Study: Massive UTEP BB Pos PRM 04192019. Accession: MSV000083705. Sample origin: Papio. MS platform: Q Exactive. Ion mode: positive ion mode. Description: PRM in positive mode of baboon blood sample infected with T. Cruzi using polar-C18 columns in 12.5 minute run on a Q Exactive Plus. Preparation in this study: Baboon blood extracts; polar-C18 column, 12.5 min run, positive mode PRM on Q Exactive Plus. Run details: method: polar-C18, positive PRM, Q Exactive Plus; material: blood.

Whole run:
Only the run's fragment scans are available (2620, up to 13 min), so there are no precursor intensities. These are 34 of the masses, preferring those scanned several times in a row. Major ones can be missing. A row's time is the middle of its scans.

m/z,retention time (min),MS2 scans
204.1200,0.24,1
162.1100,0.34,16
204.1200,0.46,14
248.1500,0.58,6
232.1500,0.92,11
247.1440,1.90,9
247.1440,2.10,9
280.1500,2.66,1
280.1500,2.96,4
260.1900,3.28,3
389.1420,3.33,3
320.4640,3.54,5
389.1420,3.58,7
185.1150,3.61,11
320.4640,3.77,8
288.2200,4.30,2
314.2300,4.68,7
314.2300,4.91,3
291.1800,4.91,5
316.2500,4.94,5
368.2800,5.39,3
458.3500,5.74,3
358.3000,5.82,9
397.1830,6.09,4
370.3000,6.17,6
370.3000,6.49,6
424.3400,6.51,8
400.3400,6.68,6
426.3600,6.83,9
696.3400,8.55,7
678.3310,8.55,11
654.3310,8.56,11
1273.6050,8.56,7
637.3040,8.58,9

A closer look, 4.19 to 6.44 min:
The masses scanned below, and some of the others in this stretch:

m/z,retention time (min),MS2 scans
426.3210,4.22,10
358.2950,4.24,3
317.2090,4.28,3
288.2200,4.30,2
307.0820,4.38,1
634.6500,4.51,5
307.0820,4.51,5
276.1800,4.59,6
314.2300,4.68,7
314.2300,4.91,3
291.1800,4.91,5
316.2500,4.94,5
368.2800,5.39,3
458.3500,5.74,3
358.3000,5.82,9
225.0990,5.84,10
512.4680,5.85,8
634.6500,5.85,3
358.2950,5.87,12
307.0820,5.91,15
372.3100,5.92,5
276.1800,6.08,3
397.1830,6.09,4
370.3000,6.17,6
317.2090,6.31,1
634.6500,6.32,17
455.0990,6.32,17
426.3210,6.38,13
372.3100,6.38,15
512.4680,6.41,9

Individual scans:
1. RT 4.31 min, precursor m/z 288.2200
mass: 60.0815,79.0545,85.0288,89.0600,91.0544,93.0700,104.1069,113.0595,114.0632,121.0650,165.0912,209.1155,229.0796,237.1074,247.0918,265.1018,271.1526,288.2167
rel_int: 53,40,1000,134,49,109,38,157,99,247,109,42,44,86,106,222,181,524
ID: Best ion formula, uncertain: C15H30NO4+.
Peaks:
- 288.2167 C15H30NO4+ (precursor)
- 121.0650 C8H9O+
- 113.0595 C6H9O2+
- 93.0700 C7H9+
- 91.0544 C7H7+
- 85.0288 C4H5O2+
- 60.0815 C3H10N+

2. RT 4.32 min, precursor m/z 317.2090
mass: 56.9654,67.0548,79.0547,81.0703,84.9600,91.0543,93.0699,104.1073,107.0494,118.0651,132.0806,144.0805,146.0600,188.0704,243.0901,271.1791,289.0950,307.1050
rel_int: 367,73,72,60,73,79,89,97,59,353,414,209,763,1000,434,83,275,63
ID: Best ion formula, uncertain: C20H29O3+. A better scan would help confirm this. Much of the strong signal is not assigned to this ion.

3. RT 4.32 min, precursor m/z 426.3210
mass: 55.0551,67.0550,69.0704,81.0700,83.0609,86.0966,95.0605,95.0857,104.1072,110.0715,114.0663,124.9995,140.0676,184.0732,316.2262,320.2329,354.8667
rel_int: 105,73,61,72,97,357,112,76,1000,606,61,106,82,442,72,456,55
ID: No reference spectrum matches. Formula: undetermined. Small ions: 104.1072 C5H14NO+, 95.0857 C7H11+, 95.0605 C5H7N2+, 86.0966 C5H12N+, 83.0609 C4H7N2+, 81.0700 C6H9+, 69.0704 C5H9+, 67.0550 C5H7+, 55.0551 C4H7+.

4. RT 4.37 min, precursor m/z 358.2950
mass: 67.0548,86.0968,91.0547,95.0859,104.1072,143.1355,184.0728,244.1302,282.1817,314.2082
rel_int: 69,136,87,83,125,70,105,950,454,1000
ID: Best ion formula, uncertain: C20H40NO4+. A better scan would help confirm this. Much of the strong signal is not assigned to this ion.

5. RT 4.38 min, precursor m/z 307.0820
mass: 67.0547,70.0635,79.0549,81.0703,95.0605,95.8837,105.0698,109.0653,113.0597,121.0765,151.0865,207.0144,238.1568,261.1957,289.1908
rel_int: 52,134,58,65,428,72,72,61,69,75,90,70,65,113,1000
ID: Best ion formula, uncertain: C16H11N4O3+. A better scan would help confirm this.

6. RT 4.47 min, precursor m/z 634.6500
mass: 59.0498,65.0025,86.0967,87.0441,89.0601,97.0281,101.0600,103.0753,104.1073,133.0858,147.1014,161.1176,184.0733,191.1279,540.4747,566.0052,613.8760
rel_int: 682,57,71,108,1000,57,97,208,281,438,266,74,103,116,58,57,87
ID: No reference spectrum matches. Formula: undetermined. Small ions: 104.1073 C5H14NO+, 89.0601 C4H9O2+, 87.0441 C4H7O2+, 86.0967 C5H12N+, 59.0498 C3H7O+.

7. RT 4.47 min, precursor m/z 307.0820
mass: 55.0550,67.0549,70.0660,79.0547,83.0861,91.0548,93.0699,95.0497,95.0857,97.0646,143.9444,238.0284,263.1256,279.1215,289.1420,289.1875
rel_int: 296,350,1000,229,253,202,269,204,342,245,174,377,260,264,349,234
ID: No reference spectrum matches. Formula: undetermined. Small ions: 95.0857 C7H11+, 91.0548 C7H7+, 83.0861 C6H11+, 79.0547 C6H7+, 70.0660 C4H8N+, 67.0549 C5H7+, 55.0550 C4H7+.

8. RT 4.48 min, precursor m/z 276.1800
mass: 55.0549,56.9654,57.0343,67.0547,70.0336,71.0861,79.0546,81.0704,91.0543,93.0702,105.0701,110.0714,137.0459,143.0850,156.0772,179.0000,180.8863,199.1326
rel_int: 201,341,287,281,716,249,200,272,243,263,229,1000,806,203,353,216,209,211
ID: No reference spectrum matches. Formula: undetermined. Small ions: 105.0701 C8H9+, 93.0702 C7H9+, 91.0543 C7H7+, 81.0704 C6H9+, 79.0546 C6H7+, 71.0861 C5H11+, 67.0547 C5H7+, 57.0343 C3H5O+, 55.0549 C4H7+.

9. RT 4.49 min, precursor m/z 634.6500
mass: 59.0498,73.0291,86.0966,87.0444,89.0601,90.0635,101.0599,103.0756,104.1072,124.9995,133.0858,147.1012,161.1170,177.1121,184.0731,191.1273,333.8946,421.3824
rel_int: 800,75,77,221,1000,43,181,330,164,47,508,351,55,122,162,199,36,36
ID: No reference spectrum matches. Formula: undetermined. Small ions: 104.1072 C5H14NO+, 89.0601 C4H9O2+, 87.0444 C4H7O2+, 86.0966 C5H12N+, 73.0291 C3H5O2+, 59.0498 C3H7O+.

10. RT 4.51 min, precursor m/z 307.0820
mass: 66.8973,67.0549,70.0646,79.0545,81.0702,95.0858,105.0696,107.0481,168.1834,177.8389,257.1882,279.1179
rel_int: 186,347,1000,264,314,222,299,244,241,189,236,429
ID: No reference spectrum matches. Formula: undetermined. Small ions: 95.0858 C7H11+, 81.0702 C6H9+, 79.0545 C6H7+, 70.0646 C4H8N+, 67.0549 C5H7+.

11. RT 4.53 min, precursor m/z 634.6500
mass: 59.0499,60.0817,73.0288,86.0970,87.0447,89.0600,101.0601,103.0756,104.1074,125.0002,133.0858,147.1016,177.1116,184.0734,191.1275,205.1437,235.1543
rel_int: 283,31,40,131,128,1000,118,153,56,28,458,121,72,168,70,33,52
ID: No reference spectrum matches. Formula: undetermined. Small ions: 104.1074 C5H14NO+, 89.0600 C4H9O2+, 87.0447 C4H7O2+, 86.0970 C5H12N+, 59.0499 C3H7O+.

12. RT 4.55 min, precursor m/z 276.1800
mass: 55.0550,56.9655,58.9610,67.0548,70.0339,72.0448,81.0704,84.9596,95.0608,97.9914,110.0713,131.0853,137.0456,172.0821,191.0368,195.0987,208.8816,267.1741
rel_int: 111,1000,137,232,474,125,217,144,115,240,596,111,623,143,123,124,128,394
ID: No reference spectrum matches. Formula: undetermined. Small ions: 95.0608 C5H7N2+, 81.0704 C6H9+, 72.0448 C3H6NO+, 67.0548 C5H7+, 55.0550 C4H7+.

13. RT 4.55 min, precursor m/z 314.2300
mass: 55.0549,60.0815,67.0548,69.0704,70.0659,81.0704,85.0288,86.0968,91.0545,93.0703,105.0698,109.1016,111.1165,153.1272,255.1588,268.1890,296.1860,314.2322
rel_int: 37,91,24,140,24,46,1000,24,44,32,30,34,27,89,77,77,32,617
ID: Best ion formula, uncertain: C17H32NO4+.
Peaks:
- 314.2322 C17H32NO4+ (precursor)
- 268.1890 C15H26NO3+ (loss of C2H6O)
- 255.1588 C14H23O4+ (loss of C3H9N)
- 153.1272 C10H17O+
- 91.0545 C7H7+
- 85.0288 C4H5O2+
- 81.0704 C6H9+
- 69.0704 C5H9+
- 60.0815 C3H10N+

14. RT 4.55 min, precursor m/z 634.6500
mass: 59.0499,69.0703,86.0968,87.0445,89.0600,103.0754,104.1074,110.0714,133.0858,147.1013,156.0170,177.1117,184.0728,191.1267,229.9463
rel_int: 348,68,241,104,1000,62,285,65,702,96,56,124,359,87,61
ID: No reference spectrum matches. Formula: undetermined. Small ions: 104.1074 C5H14NO+, 89.0600 C4H9O2+, 87.0445 C4H7O2+, 86.0968 C5H12N+, 69.0703 C5H9+, 59.0499 C3H7O+.

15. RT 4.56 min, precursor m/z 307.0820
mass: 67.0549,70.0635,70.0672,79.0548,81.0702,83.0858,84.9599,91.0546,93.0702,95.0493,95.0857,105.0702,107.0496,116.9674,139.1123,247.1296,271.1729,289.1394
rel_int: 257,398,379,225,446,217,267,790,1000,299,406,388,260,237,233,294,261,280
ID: Best ion formula, uncertain: C16H11N4O3+. This spectrum alone may not be enough to confirm it.

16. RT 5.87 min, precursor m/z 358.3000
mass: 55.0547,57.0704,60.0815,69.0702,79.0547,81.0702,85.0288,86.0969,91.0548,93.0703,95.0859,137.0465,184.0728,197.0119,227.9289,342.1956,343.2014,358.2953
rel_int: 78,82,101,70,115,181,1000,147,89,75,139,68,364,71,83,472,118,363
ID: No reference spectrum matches. Formula: undetermined. Small ions: 95.0859 C7H11+, 93.0703 C7H9+, 91.0548 C7H7+, 86.0969 C5H12N+, 85.0288 C4H5O2+, 81.0702 C6H9+, 79.0547 C6H7+, 69.0702 C5H9+, 60.0815 C3H10N+, 57.0704 C4H9+, 55.0547 C4H7+.

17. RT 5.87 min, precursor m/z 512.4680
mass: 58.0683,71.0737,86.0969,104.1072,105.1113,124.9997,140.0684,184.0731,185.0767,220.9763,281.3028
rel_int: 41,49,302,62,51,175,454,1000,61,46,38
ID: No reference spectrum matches. Formula: undetermined. Small ions: 104.1072 C5H14NO+, 86.0969 C5H12N+.

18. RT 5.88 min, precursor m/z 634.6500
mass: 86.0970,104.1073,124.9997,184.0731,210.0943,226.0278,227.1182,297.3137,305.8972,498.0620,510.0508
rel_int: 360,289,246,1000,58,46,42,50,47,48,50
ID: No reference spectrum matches. Formula: undetermined. Small ions: 104.1073 C5H14NO+, 86.0970 C5H12N+.

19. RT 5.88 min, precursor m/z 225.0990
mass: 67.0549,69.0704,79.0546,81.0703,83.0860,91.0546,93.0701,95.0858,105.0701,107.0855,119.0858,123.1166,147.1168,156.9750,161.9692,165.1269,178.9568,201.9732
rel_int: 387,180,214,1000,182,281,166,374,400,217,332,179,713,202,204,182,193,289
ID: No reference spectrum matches. Formula: undetermined. Small ions: 119.0858 C9H11+, 105.0701 C8H9+, 95.0858 C7H11+, 93.0701 C7H9+, 91.0546 C7H7+, 83.0860 C6H11+, 81.0703 C6H9+, 79.0546 C6H7+, 69.0704 C5H9+, 67.0549 C5H7+.

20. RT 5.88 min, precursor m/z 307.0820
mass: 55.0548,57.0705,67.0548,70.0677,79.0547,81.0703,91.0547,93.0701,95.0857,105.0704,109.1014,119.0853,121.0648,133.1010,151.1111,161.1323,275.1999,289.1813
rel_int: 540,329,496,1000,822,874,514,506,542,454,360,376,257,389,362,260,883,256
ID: Best ion formula, uncertain: C15H15O7+. This spectrum alone may not be enough to confirm it.
Peaks:
- 121.0648 C8H9O+
- 119.0853 C9H11+
- 105.0704 C8H9+
- 95.0857 C7H11+
- 93.0701 C7H9+
- 91.0547 C7H7+
- 81.0703 C6H9+
- 79.0547 C6H7+
- 67.0548 C5H7+
- 57.0705 C4H9+
- 55.0548 C4H7+

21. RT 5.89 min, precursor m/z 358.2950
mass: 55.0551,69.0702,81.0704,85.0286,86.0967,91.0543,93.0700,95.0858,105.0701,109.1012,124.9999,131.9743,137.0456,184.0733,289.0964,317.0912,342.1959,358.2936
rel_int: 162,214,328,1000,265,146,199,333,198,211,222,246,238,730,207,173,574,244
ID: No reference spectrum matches. Formula: undetermined. Small ions: 109.1012 C8H13+, 105.0701 C8H9+, 95.0858 C7H11+, 93.0700 C7H9+, 91.0543 C7H7+, 86.0967 C5H12N+, 85.0286 C4H5O2+, 81.0704 C6H9+, 69.0702 C5H9+, 55.0551 C4H7+.

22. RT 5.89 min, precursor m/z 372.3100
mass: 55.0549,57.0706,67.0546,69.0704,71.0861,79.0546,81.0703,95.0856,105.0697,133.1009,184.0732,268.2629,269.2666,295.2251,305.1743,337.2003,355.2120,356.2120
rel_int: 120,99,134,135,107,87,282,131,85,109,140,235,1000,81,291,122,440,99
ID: Best ion formula, uncertain: C21H42NO4+. A better scan would help confirm this.

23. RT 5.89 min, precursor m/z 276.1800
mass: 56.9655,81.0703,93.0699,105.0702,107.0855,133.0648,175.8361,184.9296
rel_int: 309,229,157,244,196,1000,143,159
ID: Best ion formula, uncertain: C13H26NO5+. A better scan would help confirm this.
Peaks:
- 133.0648 C9H9O+
- 107.0855 C8H11+
- 105.0702 C8H9+
- 93.0699 C7H9+
- 81.0703 C6H9+

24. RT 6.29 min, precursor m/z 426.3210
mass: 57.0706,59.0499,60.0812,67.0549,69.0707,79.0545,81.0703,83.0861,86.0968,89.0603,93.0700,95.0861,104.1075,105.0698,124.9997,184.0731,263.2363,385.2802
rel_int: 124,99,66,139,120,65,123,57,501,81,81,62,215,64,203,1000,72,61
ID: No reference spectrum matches. Formula: undetermined. Small ions: 104.1075 C5H14NO+, 95.0861 C7H11+, 93.0700 C7H9+, 89.0603 C4H9O2+, 86.0968 C5H12N+, 83.0861 C6H11+, 81.0703 C6H9+, 79.0545 C6H7+, 69.0707 C5H9+, 67.0549 C5H7+, 60.0812 C3H10N+, 59.0499 C3H7O+, 57.0706 C4H9+.

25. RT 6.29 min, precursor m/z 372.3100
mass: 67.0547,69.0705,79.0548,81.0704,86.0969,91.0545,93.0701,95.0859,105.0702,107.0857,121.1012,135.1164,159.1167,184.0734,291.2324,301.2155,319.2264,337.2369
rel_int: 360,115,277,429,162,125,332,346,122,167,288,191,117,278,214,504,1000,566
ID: Best ion formula, uncertain: C21H42NO4+. A better scan would help confirm this.
Peaks:
- 291.2324 C19H31O2+
- 159.1167 C12H15+
- 135.1164 C10H15+
- 121.1012 C9H13+
- 107.0857 C8H11+
- 105.0702 C8H9+
- 95.0859 C7H11+
- 93.0701 C7H9+
- 91.0545 C7H7+
- 86.0969 C5H12N+
- 81.0704 C6H9+
- 79.0548 C6H7+
- 69.0705 C5H9+
- 67.0547 C5H7+

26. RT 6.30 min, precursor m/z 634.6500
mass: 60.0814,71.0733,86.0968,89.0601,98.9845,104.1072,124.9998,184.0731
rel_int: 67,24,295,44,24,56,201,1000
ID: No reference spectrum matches. Formula: undetermined. Small ions: 104.1072 C5H14NO+, 86.0968 C5H12N+, 60.0814 C3H10N+.

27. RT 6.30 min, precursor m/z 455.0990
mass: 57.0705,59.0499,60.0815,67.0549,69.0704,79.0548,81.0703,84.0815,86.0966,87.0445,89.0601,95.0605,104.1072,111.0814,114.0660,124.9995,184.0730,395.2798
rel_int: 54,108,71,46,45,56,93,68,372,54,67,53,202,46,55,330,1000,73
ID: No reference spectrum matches. Formula: undetermined. Small ions: 104.1072 C5H14NO+, 95.0605 C5H7N2+, 89.0601 C4H9O2+, 87.0445 C4H7O2+, 86.0966 C5H12N+, 84.0815 C5H10N+, 81.0703 C6H9+, 79.0548 C6H7+, 60.0815 C3H10N+, 59.0499 C3H7O+, 57.0705 C4H9+.

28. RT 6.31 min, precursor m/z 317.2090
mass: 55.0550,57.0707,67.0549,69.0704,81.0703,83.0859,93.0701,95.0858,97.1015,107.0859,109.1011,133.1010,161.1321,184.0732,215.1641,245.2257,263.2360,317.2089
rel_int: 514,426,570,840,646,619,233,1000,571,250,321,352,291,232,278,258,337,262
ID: Best ion formula, uncertain: C20H29O3+.
Peaks:
- 317.2089 C20H29O3+ (precursor)
- 245.2257 C18H29+ (loss of C2O3)
- 215.1641 C12H23O3+
- 161.1321 C12H17+
- 133.1010 C10H13+
- 109.1011 C8H13+
- 107.0859 C8H11+
- 97.1015 C7H13+
- 95.0858 C7H11+
- 93.0701 C7H9+
- 83.0859 C6H11+
- 81.0703 C6H9+
- 69.0704 C5H9+
- 67.0549 C5H7+
- 57.0707 C4H9+
- 55.0550 C4H7+

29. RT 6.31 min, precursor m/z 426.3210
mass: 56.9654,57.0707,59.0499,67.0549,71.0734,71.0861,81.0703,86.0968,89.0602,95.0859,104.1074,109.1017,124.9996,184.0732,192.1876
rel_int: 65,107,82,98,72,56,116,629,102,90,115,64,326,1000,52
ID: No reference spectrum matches. Formula: undetermined. Small ions: 109.1017 C8H13+, 104.1074 C5H14NO+, 95.0859 C7H11+, 89.0602 C4H9O2+, 86.0968 C5H12N+, 81.0703 C6H9+, 71.0861 C5H11+, 67.0549 C5H7+, 59.0499 C3H7O+, 57.0707 C4H9+.

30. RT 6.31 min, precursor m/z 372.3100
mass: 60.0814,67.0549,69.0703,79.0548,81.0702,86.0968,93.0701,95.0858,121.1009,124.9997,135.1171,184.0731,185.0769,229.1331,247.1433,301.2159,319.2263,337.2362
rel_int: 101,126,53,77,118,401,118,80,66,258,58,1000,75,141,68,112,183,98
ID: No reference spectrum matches. Formula: undetermined. Small ions: 135.1171 C10H15+, 95.0858 C7H11+, 93.0701 C7H9+, 86.0968 C5H12N+, 81.0702 C6H9+, 79.0548 C6H7+, 69.0703 C5H9+, 67.0549 C5H7+, 60.0814 C3H10N+.

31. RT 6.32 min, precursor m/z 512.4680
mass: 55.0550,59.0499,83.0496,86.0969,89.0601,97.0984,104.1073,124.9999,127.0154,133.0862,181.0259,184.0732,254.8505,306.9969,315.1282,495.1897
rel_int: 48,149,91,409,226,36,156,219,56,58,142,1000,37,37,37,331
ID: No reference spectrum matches. Formula: undetermined. Small ions: 104.1073 C5H14NO+, 89.0601 C4H9O2+, 86.0969 C5H12N+, 59.0499 C3H7O+.

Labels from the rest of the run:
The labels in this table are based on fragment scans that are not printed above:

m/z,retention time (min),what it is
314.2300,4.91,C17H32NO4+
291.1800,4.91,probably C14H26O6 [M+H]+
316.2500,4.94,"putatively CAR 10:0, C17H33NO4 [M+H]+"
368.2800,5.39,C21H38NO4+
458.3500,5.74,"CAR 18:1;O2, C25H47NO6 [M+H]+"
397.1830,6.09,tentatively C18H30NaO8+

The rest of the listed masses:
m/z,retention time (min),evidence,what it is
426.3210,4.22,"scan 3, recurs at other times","no label (perhaps background, or a peak's tail)"
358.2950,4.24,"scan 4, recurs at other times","tentatively C20H40NO4+ (the spectrum may be mixed) (perhaps background, or a peak's tail)"
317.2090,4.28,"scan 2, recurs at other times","tentatively C20H29O3+ (the spectrum may be mixed) (perhaps background, or a peak's tail)"
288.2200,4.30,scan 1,tentatively C15H30NO4+
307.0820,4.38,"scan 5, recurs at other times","tentatively C16H11N4O3+ (perhaps background, or a peak's tail)"
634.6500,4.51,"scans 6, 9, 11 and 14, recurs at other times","no label (perhaps background, or a peak's tail)"
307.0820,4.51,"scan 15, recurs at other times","tentatively C16H11N4O3+ (perhaps background, or a peak's tail)"
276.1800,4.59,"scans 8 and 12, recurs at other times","no label (perhaps background, or a peak's tail)"
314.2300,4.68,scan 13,tentatively C17H32NO4+
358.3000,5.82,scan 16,no label
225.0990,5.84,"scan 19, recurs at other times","no label (perhaps background, or a peak's tail)"
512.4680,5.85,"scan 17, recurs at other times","no label (perhaps background, or a peak's tail)"
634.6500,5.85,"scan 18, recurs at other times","no label (perhaps background, or a peak's tail)"
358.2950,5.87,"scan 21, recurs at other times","no label (perhaps background, or a peak's tail)"
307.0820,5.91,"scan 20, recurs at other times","tentatively C15H15O7+ (perhaps background, or a peak's tail)"
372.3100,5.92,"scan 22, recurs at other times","tentatively C21H42NO4+ (perhaps background, or a peak's tail)"
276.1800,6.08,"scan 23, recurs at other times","tentatively C13H26NO5+ (perhaps background, or a peak's tail)"
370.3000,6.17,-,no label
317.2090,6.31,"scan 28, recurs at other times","tentatively C20H29O3+ (perhaps background, or a peak's tail)"
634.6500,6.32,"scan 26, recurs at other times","no label (perhaps background, or a peak's tail)"
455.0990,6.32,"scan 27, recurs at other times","no label (perhaps background, or a peak's tail)"
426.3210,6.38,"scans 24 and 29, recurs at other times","no label (perhaps background, or a peak's tail)"
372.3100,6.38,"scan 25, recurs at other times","tentatively C21H42NO4+ (perhaps background, or a peak's tail)"
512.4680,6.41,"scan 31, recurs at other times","no label (perhaps background, or a peak's tail)"